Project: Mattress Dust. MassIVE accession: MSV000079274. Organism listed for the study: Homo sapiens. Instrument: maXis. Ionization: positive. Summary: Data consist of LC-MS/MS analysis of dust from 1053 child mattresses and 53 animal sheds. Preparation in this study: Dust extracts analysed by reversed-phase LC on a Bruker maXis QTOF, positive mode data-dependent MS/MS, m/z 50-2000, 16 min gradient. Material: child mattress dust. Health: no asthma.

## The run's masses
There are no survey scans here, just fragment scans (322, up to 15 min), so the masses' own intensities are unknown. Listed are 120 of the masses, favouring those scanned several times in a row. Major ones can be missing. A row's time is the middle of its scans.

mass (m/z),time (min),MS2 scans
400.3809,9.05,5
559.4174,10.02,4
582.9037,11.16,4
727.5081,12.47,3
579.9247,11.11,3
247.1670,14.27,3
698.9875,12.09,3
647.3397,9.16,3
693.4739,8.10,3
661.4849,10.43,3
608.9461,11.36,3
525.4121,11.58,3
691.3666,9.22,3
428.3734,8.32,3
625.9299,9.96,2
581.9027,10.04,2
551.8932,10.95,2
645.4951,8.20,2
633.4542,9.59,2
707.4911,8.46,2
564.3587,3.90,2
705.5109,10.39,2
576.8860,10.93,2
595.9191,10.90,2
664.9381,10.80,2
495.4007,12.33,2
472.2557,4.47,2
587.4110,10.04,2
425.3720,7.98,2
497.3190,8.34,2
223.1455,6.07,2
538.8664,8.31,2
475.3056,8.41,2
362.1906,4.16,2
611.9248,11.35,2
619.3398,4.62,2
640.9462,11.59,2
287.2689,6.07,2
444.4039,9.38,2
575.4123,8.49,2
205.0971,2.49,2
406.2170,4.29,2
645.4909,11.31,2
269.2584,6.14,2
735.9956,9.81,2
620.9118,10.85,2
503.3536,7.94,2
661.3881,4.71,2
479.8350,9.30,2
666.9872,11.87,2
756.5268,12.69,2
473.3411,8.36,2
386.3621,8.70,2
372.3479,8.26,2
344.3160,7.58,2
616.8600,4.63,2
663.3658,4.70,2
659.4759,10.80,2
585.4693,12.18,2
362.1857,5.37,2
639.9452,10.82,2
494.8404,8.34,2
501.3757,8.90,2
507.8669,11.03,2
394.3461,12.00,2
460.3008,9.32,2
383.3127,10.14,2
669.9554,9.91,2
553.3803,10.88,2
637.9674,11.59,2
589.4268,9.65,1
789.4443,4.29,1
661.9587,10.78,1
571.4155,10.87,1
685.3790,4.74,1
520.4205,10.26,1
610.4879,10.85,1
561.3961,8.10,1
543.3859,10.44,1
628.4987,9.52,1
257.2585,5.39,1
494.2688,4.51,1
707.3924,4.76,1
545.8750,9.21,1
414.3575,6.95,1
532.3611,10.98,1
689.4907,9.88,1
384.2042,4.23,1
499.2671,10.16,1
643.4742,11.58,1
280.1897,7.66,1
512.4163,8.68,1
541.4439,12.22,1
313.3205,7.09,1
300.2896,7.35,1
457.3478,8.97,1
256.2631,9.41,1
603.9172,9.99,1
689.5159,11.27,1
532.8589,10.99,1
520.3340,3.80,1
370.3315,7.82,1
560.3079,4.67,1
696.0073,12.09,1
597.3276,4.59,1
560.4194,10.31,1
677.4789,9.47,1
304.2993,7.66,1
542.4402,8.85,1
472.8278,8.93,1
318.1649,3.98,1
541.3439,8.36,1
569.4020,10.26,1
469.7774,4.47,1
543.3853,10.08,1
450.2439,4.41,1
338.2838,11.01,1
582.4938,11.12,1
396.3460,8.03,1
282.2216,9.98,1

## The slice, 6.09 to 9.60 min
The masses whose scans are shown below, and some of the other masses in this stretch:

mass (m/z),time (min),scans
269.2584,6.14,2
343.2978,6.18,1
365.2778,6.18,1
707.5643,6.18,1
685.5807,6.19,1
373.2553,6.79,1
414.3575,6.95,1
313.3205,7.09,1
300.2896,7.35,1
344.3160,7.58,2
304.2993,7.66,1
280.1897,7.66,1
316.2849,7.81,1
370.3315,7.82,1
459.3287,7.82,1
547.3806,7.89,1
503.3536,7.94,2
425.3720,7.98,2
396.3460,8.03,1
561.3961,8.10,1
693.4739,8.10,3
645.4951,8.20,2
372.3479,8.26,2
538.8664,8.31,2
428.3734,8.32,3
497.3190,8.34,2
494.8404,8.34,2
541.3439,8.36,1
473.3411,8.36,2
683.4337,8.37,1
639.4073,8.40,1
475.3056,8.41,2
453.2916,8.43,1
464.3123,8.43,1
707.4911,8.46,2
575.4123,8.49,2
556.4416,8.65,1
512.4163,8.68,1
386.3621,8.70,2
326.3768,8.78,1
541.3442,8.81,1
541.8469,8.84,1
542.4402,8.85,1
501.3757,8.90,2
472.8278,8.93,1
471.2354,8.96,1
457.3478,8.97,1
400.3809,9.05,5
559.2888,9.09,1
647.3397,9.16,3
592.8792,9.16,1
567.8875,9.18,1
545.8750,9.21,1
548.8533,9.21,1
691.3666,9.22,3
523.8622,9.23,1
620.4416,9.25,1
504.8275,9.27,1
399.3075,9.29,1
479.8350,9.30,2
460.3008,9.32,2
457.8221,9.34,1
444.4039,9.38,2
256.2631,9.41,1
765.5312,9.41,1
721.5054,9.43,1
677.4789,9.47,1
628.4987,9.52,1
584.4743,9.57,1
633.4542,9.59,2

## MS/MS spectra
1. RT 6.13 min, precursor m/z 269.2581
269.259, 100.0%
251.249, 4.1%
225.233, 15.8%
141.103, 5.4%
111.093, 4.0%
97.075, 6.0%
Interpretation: Likely formula C16H32N2O ([M+H]+, ion C16H33N2O+).
Candidates for C16H32N2O [M+H]+, with the chance of each:
  2-(2-undecyl-4,5-dihydroimidazol-1-yl)ethanol, CCCCCCCCCCCC1=NCCN1CCO: 0.37
  1-[2-(2-methyldecan-2-yl)-4,5-dihydroimidazol-1-yl]ethanol, CCCCCCCCC(C)(C)C1=NCCN1C(C)O: 0.05
  not listed: 0.58
Peak formulas, by exact mass:
  97.075: C5H9N2+
  111.093: C6H11N2+
  141.103: C7H13N2O+
  225.233: C14H29N2+
  251.249: C16H31N2+
  269.259: C16H33N2O+ (precursor)

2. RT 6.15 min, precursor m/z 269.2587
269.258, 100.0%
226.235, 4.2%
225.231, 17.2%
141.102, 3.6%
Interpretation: Ion formula C16H33N2O+; adduct and structure open.
Candidates, with the chance of each:
  2-(2-undecyl-4,5-dihydroimidazol-1-yl)ethanol, CCCCCCCCCCCC1=NCCN1CCO as [M+H]+: 0.11
  CCCCCCCCCCC1=NCC[N+]1(C)CCO as [M]+ (in silico): 0.04
  not listed: 0.85
Peak formulas, by exact mass:
  141.102: C7H13N2O+
  225.231: C14H29N2+
  269.258: C16H33N2O+ (precursor)

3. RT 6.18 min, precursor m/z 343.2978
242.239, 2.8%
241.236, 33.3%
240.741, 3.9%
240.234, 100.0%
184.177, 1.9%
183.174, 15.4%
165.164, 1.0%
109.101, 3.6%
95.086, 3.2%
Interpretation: Ion formula C19H39N2O3+; adduct and structure open.
Peak formulas, by exact mass:
  183.174: C12H23O+
  240.234: C15H30NO+

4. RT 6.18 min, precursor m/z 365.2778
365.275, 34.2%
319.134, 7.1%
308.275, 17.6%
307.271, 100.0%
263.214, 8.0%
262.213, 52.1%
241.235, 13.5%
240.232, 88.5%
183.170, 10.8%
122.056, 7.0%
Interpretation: Lauramidopropyl betaine, CCCCCCCCCCCC(=O)NCCC[N+](C)(C)CC(=O)[O-] or a close isomer (C19H38N2O3, [M+Na]+).
Peak formulas, by exact mass:
  122.056: C5H9NNaO+
  240.232: C15H30NO+
  365.275: C19H38N2NaO3+ (precursor)

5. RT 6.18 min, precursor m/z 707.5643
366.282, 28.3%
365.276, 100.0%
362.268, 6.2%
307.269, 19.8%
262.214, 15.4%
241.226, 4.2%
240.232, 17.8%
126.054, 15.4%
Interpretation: Comes out with scan 4, and together they fit one molecule, C19H38N2O3, as [M+Na]+ there and [2M+Na]+ here. That would make the ion C38H76N4NaO6+.
Peak formulas, by exact mass:
  240.232: C15H30NO+
  241.226: C14H29N2O+

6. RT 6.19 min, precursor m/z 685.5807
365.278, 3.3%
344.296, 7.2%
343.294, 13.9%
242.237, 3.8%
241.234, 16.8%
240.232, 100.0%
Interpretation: Ion formula C38H77N4O6+; adduct and structure open.
Peak formulas, by exact mass:
  240.232: C15H30NO+
  343.294: C19H39N2O3+
  344.296: C23H38NO+

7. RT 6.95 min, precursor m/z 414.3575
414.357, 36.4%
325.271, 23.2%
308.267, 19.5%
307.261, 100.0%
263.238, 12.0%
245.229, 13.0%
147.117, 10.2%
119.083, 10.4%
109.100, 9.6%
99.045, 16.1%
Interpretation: Best ion formula, uncertain: C24H48NO4+. Much of the strong signal is not assigned to this ion.

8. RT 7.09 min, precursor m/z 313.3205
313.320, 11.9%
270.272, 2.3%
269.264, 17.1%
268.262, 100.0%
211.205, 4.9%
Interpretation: Likely N-[3-(dimethylamino)propyl]tetradecanamide, CCCCCCCCCCCCCC(=O)NCCCN(C)C or a close isomer (C19H40N2O, [M+H]+). Class: Fatty Acyls.
Peak formulas, by exact mass:
  211.205: C14H27O+
  268.262: C17H34NO+
  313.320: C19H41N2O+ (precursor)

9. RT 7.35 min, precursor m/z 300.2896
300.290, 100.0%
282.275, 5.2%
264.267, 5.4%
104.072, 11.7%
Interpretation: Likely formula C18H37NO2 ([M+H]+, ion C18H38NO2+).
Peak formulas, by exact mass:
  104.072: C4H10NO2+
  264.267: C18H34N+
  300.290: C18H38NO2+ (precursor)

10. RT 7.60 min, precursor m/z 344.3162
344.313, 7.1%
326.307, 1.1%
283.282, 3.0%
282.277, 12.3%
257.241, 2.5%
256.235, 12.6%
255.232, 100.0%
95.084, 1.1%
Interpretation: Best ion formula, uncertain: C20H42NO3+.
Peak formulas, by exact mass:
  255.232: C16H31O2+
  282.277: C18H36NO+
  344.313: C20H42NO3+ (precursor)

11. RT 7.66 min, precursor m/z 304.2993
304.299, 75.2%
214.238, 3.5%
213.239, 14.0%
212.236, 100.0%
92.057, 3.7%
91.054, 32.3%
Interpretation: Benzododecinium, CCCCCCCCCCCC[N+](C)(C)Cc1ccccc1 or a close isomer (C21H38N, [M]+). Class: Benzene and substituted derivatives.
Peak formulas, by exact mass:
  91.054: C7H7+
  212.236: C14H30N+
  304.299: C21H38N+ (precursor)

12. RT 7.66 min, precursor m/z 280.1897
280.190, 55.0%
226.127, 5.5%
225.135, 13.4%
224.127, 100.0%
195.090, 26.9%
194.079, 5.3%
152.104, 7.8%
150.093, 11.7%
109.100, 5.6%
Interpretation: Likely formula C16H25NO3 ([M+H]+, ion C16H26NO3+).
Peak formulas, by exact mass:
  109.100: C8H13+
  150.093: C9H12NO+
  194.079: C10H12NO3+
  224.127: C12H18NO3+
  280.190: C16H26NO3+ (precursor)

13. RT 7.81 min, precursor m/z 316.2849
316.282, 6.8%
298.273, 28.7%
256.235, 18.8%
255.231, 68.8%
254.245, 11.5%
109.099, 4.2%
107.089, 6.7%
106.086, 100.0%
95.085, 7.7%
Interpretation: Likely N,N-bis(2-hydroxyethyl)tetradecanamide, CCCCCCCCCCCCCC(=O)N(CCO)CCO or a close isomer (C18H37NO3, [M+H]+). Class: Fatty Acyls.
Peak formulas, by exact mass:
  95.085: C7H11+
  106.086: C4H12NO2+
  109.099: C8H13+
  254.245: C16H32NO+
  255.231: C16H31O2+
  298.273: C18H36NO2+
  316.282: C18H38NO3+ (precursor)

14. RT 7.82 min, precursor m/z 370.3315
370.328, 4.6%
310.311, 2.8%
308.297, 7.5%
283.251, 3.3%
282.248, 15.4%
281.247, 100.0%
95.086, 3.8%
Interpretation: Likely formula C22H44NO3 ([M]+, ion C22H44NO3+).
Candidates for C22H44NO3 [M]+, with the chance of each:
  CCCCCCC=CCCCCCCCC(=O)OCC[N+](C)(C)CCO (in silico): 0.19
  not listed: 0.81
Peak formulas, by exact mass:
  281.247: C18H33O2+
  308.297: C20H38NO+
  370.328: C22H44NO3+ (precursor)

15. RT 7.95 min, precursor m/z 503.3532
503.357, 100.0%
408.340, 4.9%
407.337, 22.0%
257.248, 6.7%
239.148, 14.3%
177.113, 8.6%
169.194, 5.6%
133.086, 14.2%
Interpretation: Tentative formulas, best first: C27H52O6P+, score 0.09. Small ions: 169.194 C12H25+.

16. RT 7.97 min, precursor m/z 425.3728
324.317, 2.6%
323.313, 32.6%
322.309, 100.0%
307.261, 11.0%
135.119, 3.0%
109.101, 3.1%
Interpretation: [M+H]+ of C25H48N2O3; a weak lead is CCCCCCCCC=CCCCCCCCC(=O)NCCC[N+](C)(C)CC(=O)[O-] or something close to it.
Peak formulas, by exact mass:
  307.261: C20H35O2+
  322.309: C21H40NO+

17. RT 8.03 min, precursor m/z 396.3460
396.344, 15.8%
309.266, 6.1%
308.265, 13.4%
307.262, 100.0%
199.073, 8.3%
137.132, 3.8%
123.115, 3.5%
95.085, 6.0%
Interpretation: Best ion formula, uncertain: C24H46NO3+.
Candidates for C24H46NO3 [M]+, with the chance of each:
  CCCCCC=CCC=CCCCCCCCC(=O)OCC[N+](C)(C)CCO (in silico): 0.16
  not listed: 0.84
Peak formulas, by exact mass:
  95.085: C7H11+
  307.262: C20H35O2+
  396.344: C24H46NO3+ (precursor)

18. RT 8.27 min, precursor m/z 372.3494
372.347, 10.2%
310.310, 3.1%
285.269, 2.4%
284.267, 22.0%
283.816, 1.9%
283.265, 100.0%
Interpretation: [M]+ of C22H46NO3; a weak lead is 2-hexadecanoyloxyethyl-(2-hydroxyethyl)-dimethylazanium, CCCCCCCCCCCCCCCC(=O)OCC[N+](C)(C)CCO or something close to it. Class: Organonitrogen compounds.
Peak formulas, by exact mass:
  283.265: C18H35O2+
  372.347: C22H46NO3+ (precursor)

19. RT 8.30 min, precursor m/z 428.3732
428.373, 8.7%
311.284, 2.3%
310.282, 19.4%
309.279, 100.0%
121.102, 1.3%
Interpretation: [M]+ of C25H50NO4; a weak lead is CCCCCCCCC=CCCCCCCCC(=O)OCC[N+](C)(CCO)CCO or something close to it.
Peak formulas, by exact mass:
  309.279: C20H37O2+
  428.373: C25H50NO4+ (precursor)

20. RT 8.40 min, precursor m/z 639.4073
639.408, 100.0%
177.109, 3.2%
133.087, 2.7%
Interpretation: Best ion formula, uncertain: C33H60NaO10+. This scan alone may not settle the call.

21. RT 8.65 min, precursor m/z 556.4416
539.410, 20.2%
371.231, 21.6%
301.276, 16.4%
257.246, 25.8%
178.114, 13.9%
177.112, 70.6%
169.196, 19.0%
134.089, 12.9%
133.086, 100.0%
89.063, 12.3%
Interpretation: [M+NH4]+ of C28H58O9; a weak lead is Octaethylene glycol monododecyl ether, CCCCCCCCCCCCOCCOCCOCCOCCOCCOCCOCCOCCO or something close to it.
Peak formulas, by exact mass:
  169.196: C12H25+
  257.246: C16H33O2+
  371.231: C16H35O9+
  539.410: C28H59O9+

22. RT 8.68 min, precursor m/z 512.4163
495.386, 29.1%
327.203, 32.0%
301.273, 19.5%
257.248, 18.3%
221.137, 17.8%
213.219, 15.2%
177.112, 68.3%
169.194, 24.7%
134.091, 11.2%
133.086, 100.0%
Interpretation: [M+NH4]+ of C26H54O8; a weak lead is Dodecylheptaglycol, CCCCCCCCCCCCOCCOCCOCCOCCOCCOCCOCCO or something close to it. Class: Organooxygen compounds.
Peak formulas, by exact mass:
  169.194: C12H25+
  213.219: C14H29O+
  221.137: C10H21O5+
  257.248: C16H33O2+
  327.203: C14H31O8+
  495.386: C26H55O8+

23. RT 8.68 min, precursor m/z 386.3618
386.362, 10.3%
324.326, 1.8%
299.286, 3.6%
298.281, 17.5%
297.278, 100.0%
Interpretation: Ion formula C23H48NO3+; adduct and structure open. Class: Fatty Acyls.
Peak formulas, by exact mass:
  297.278: C19H37O2+
  386.362: C23H48NO3+ (precursor)

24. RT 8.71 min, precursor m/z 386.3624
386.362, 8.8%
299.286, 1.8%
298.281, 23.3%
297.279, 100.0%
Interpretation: Ion formula C23H48NO3+; adduct and structure open. Class: Fatty Acyls.
Peak formulas, by exact mass:
  297.279: C19H37O2+
  386.362: C23H48NO3+ (precursor)

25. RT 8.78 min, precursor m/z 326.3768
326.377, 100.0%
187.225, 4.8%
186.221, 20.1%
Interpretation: Didecyl-dimethylammonium, CCCCCCCCCC[N+](C)(C)CCCCCCCCCC or a close isomer (C22H48N, [M]+).
Peak formulas, by exact mass:
  186.221: C12H28N+
  326.377: C22H48N+ (precursor)

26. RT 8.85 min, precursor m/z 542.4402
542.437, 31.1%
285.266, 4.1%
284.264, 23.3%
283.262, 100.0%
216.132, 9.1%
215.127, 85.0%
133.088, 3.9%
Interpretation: Best ion formula, uncertain: C31H60NO6+.
Candidates for C31H60NO6 [M]+, with the chance of each:
  CCCCCCCCCCCCCCCC(=O)OCC[N+](C)(C)CCOC(=O)CCCCCCCC(=O)O (in silico): 0.15
  not listed: 0.85
Peak formulas, by exact mass:
  215.127: C11H19O4+
  283.262: C18H35O2+
  542.437: C31H60NO6+ (precursor)

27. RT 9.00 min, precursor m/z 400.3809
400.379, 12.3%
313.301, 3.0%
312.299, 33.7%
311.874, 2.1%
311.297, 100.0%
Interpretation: [M]+ of C24H50NO3; a weak lead is 2-hydroxyethyl-dimethyl-(2-octadecanoyloxyethyl)azanium, CCCCCCCCCCCCCCCCCC(=O)OCC[N+](C)(C)CCO or something close to it.
Peak formulas, by exact mass:
  311.297: C20H39O2+
  400.379: C24H50NO3+ (precursor)

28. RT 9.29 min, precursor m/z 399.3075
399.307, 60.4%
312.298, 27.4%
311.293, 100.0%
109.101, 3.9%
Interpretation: [M+Na]+ of C21H44O5; a weak lead is 2-[2-[2-(2-tridecan-7-yloxyethoxy)ethoxy]ethoxy]ethanol, CCCCCCC(CCCCCC)OCCOCCOCCOCCO or something close to it. Class: Organooxygen compounds. This ion alone may not settle the call.
Peak formulas, by exact mass:
  311.293: C20H39O2+
  399.307: C21H44NaO5+ (precursor)

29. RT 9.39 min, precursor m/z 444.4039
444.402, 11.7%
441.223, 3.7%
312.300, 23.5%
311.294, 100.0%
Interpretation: Best ion formula, uncertain: C26H54NO4+. This scan alone may not settle the call.
Peak formulas, by exact mass:
  311.294: C20H39O2+
  444.402: C26H54NO4+ (precursor)

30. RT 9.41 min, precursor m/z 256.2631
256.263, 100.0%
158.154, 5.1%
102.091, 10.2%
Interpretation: Likely formula C16H33NO ([M+H]+, ion C16H34NO+). This scan alone may not settle the call.
Peak formulas, by exact mass:
  102.091: C5H12NO+
  158.154: C9H20NO+
  256.263: C16H34NO+ (precursor)

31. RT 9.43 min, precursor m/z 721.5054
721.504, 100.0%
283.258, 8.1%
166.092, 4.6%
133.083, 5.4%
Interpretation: Ion formula C36H74NaO12+; adduct and structure open. This ion alone may not settle the call.

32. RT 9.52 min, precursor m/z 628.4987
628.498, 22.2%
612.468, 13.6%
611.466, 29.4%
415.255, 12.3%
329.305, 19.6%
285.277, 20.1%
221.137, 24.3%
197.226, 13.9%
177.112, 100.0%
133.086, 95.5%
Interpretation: Likely formula C32H66O10 ([M+NH4]+, ion C32H70NO10+). Class: Organooxygen compounds.
Candidates for C32H66O10 [M+NH4]+, with the chance of each:
  CCCCCCCCCCCCCCOCCOCCOCCOCCOCCOCCOCCOCCOCCO: 0.49
  not listed: 0.51
Peak formulas, by exact mass:
  197.226: C14H29+
  221.137: C10H21O5+
  285.277: C18H37O2+
  329.305: C20H41O3+
  415.255: C18H39O10+
  611.466: C32H67O10+
  628.498: C32H70NO10+ (precursor)

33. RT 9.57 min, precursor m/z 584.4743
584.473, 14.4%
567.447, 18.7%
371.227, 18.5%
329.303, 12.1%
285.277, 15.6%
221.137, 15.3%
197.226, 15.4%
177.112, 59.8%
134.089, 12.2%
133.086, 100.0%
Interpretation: [M+NH4]+ of C30H62O9; a weak lead is CCCCCCCCCCCCCCOCCOCCOCCOCCOCCOCCOCCOCCO or something close to it. Class: Organooxygen compounds.
Peak formulas, by exact mass:
  197.226: C14H29+
  221.137: C10H21O5+
  285.277: C18H37O2+
  371.227: C16H35O9+
  567.447: C30H63O9+
  584.473: C30H66NO9+ (precursor)

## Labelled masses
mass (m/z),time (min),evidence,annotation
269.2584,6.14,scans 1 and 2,probably C16H32N2O [M+H]+
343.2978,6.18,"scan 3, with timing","probably [M+H]+ of the molecule that gives 365.2778 (Lauramidopropyl betaine or an isomer), usually a lab contaminant"
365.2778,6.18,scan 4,"Lauramidopropyl betaine or an isomer, C19H38N2O3 [M+Na]+, usually a lab contaminant"
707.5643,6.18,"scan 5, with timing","probably [2M+Na]+ of the molecule that gives 365.2778 (Lauramidopropyl betaine or an isomer), usually a lab contaminant"
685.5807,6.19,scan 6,C38H77N4O6+
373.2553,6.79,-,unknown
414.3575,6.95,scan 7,tentatively C24H48NO4+ (the spectrum may be mixed)
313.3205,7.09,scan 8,"likely N-[3-(dimethylamino)propyl]tetradecanamide or an isomer, C19H40N2O [M+H]+, usually a lab contaminant"
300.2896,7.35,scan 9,probably C18H37NO2 [M+H]+
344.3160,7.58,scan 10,tentatively C20H42NO3+
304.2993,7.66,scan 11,"Benzododecinium or an isomer, C21H38N [M]+, usually a lab contaminant"
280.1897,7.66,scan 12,probably C16H25NO3 [M+H]+
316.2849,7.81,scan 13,"likely N,N-bis(2-hydroxyethyl)tetradecanamide or an isomer, C18H37NO3 [M+H]+, usually a lab contaminant"
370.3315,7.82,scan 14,probably C22H44NO3 [M]+
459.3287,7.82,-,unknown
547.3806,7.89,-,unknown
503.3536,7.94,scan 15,unknown
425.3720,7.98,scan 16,"tentatively CCCCCCCCC=CCCCCCCCC(=O)NCCC[N+](C)(C)CC(=O)[O-] or an isomer, C25H48N2O3 [M+H]+, usually a lab contaminant"
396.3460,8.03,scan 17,tentatively C24H46NO3+
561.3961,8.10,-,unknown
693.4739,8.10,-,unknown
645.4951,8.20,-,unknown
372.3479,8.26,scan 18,"tentatively 2-hexadecanoyloxyethyl-(2-hydroxyethyl)-dimethylazanium or an isomer, C22H46NO3 [M]+"
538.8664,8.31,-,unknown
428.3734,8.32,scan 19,"tentatively CCCCCCCCC=CCCCCCCCC(=O)OCC[N+](C)(CCO)CCO or an isomer, C25H50NO4 [M]+, usually a lab contaminant"
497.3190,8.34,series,"likely an ethoxylated polymer, one of a series 44.026 Da apart in neutral mass"
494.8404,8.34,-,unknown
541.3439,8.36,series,"likely an ethoxylated polymer, one of a series 44.026 Da apart in neutral mass"
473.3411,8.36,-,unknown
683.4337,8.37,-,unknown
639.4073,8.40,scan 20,tentatively C33H60NaO10+
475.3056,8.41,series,"likely an ethoxylated polymer, one of a series 44.026 Da apart in neutral mass"
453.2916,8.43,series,"likely an ethoxylated polymer, one of a series 44.026 Da apart in neutral mass"
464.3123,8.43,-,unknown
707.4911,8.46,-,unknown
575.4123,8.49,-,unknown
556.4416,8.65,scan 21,"tentatively Octaethylene glycol monododecyl ether or an isomer, C28H58O9 [M+NH4]+, usually a lab contaminant"
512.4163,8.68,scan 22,"tentatively Dodecylheptaglycol or an isomer, C26H54O8 [M+NH4]+, usually a lab contaminant"
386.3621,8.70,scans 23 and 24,C23H48NO3+
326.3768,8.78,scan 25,"Didecyl-dimethylammonium or an isomer, C22H48N [M]+, usually a lab contaminant"
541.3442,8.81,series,"likely an ethoxylated polymer, one of a series 44.026 Da apart in neutral mass"
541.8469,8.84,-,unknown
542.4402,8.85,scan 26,tentatively C31H60NO6+
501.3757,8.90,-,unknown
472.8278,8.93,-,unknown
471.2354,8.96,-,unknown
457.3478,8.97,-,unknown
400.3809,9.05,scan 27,"tentatively 2-hydroxyethyl-dimethyl-(2-octadecanoyloxyethyl)azanium or an isomer, C24H50NO3 [M]+, usually a lab contaminant"
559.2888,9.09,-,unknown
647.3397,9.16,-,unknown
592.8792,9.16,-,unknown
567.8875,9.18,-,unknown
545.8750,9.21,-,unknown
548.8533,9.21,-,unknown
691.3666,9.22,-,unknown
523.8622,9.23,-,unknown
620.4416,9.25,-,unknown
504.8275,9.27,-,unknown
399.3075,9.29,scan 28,"tentatively 2-[2-[2-(2-tridecan-7-yloxyethoxy)ethoxy]ethoxy]ethanol or an isomer, C21H44O5 [M+Na]+, usually a lab contaminant"
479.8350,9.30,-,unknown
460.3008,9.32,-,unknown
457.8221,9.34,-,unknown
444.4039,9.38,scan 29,tentatively C26H54NO4+
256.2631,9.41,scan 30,probably C16H33NO [M+H]+
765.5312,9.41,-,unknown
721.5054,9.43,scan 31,probably C36H74NaO12+
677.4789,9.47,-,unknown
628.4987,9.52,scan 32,probably C32H66O10 [M+NH4]+
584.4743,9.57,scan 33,"tentatively CCCCCCCCCCCCCCOCCOCCOCCOCCOCCOCCOCCOCCO or an isomer, C30H62O9 [M+NH4]+, usually a lab contaminant"
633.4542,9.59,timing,probably [M+Na]+ of the molecule that gives 628.4987 (C32H66O10)

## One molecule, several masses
- At 6.18 min, 3 masses probably come from one molecule, Lauramidopropyl betaine or an isomer (C19H38N2O3), usually a lab contaminant: 365.2778 [M+Na]+, 343.2978 [M+H]+ and 707.5643 [2M+Na]+.
- At 9.52 min, 2 masses probably come from one molecule, C32H66O10: 628.4987 [M+NH4]+ and 633.4542 [M+Na]+.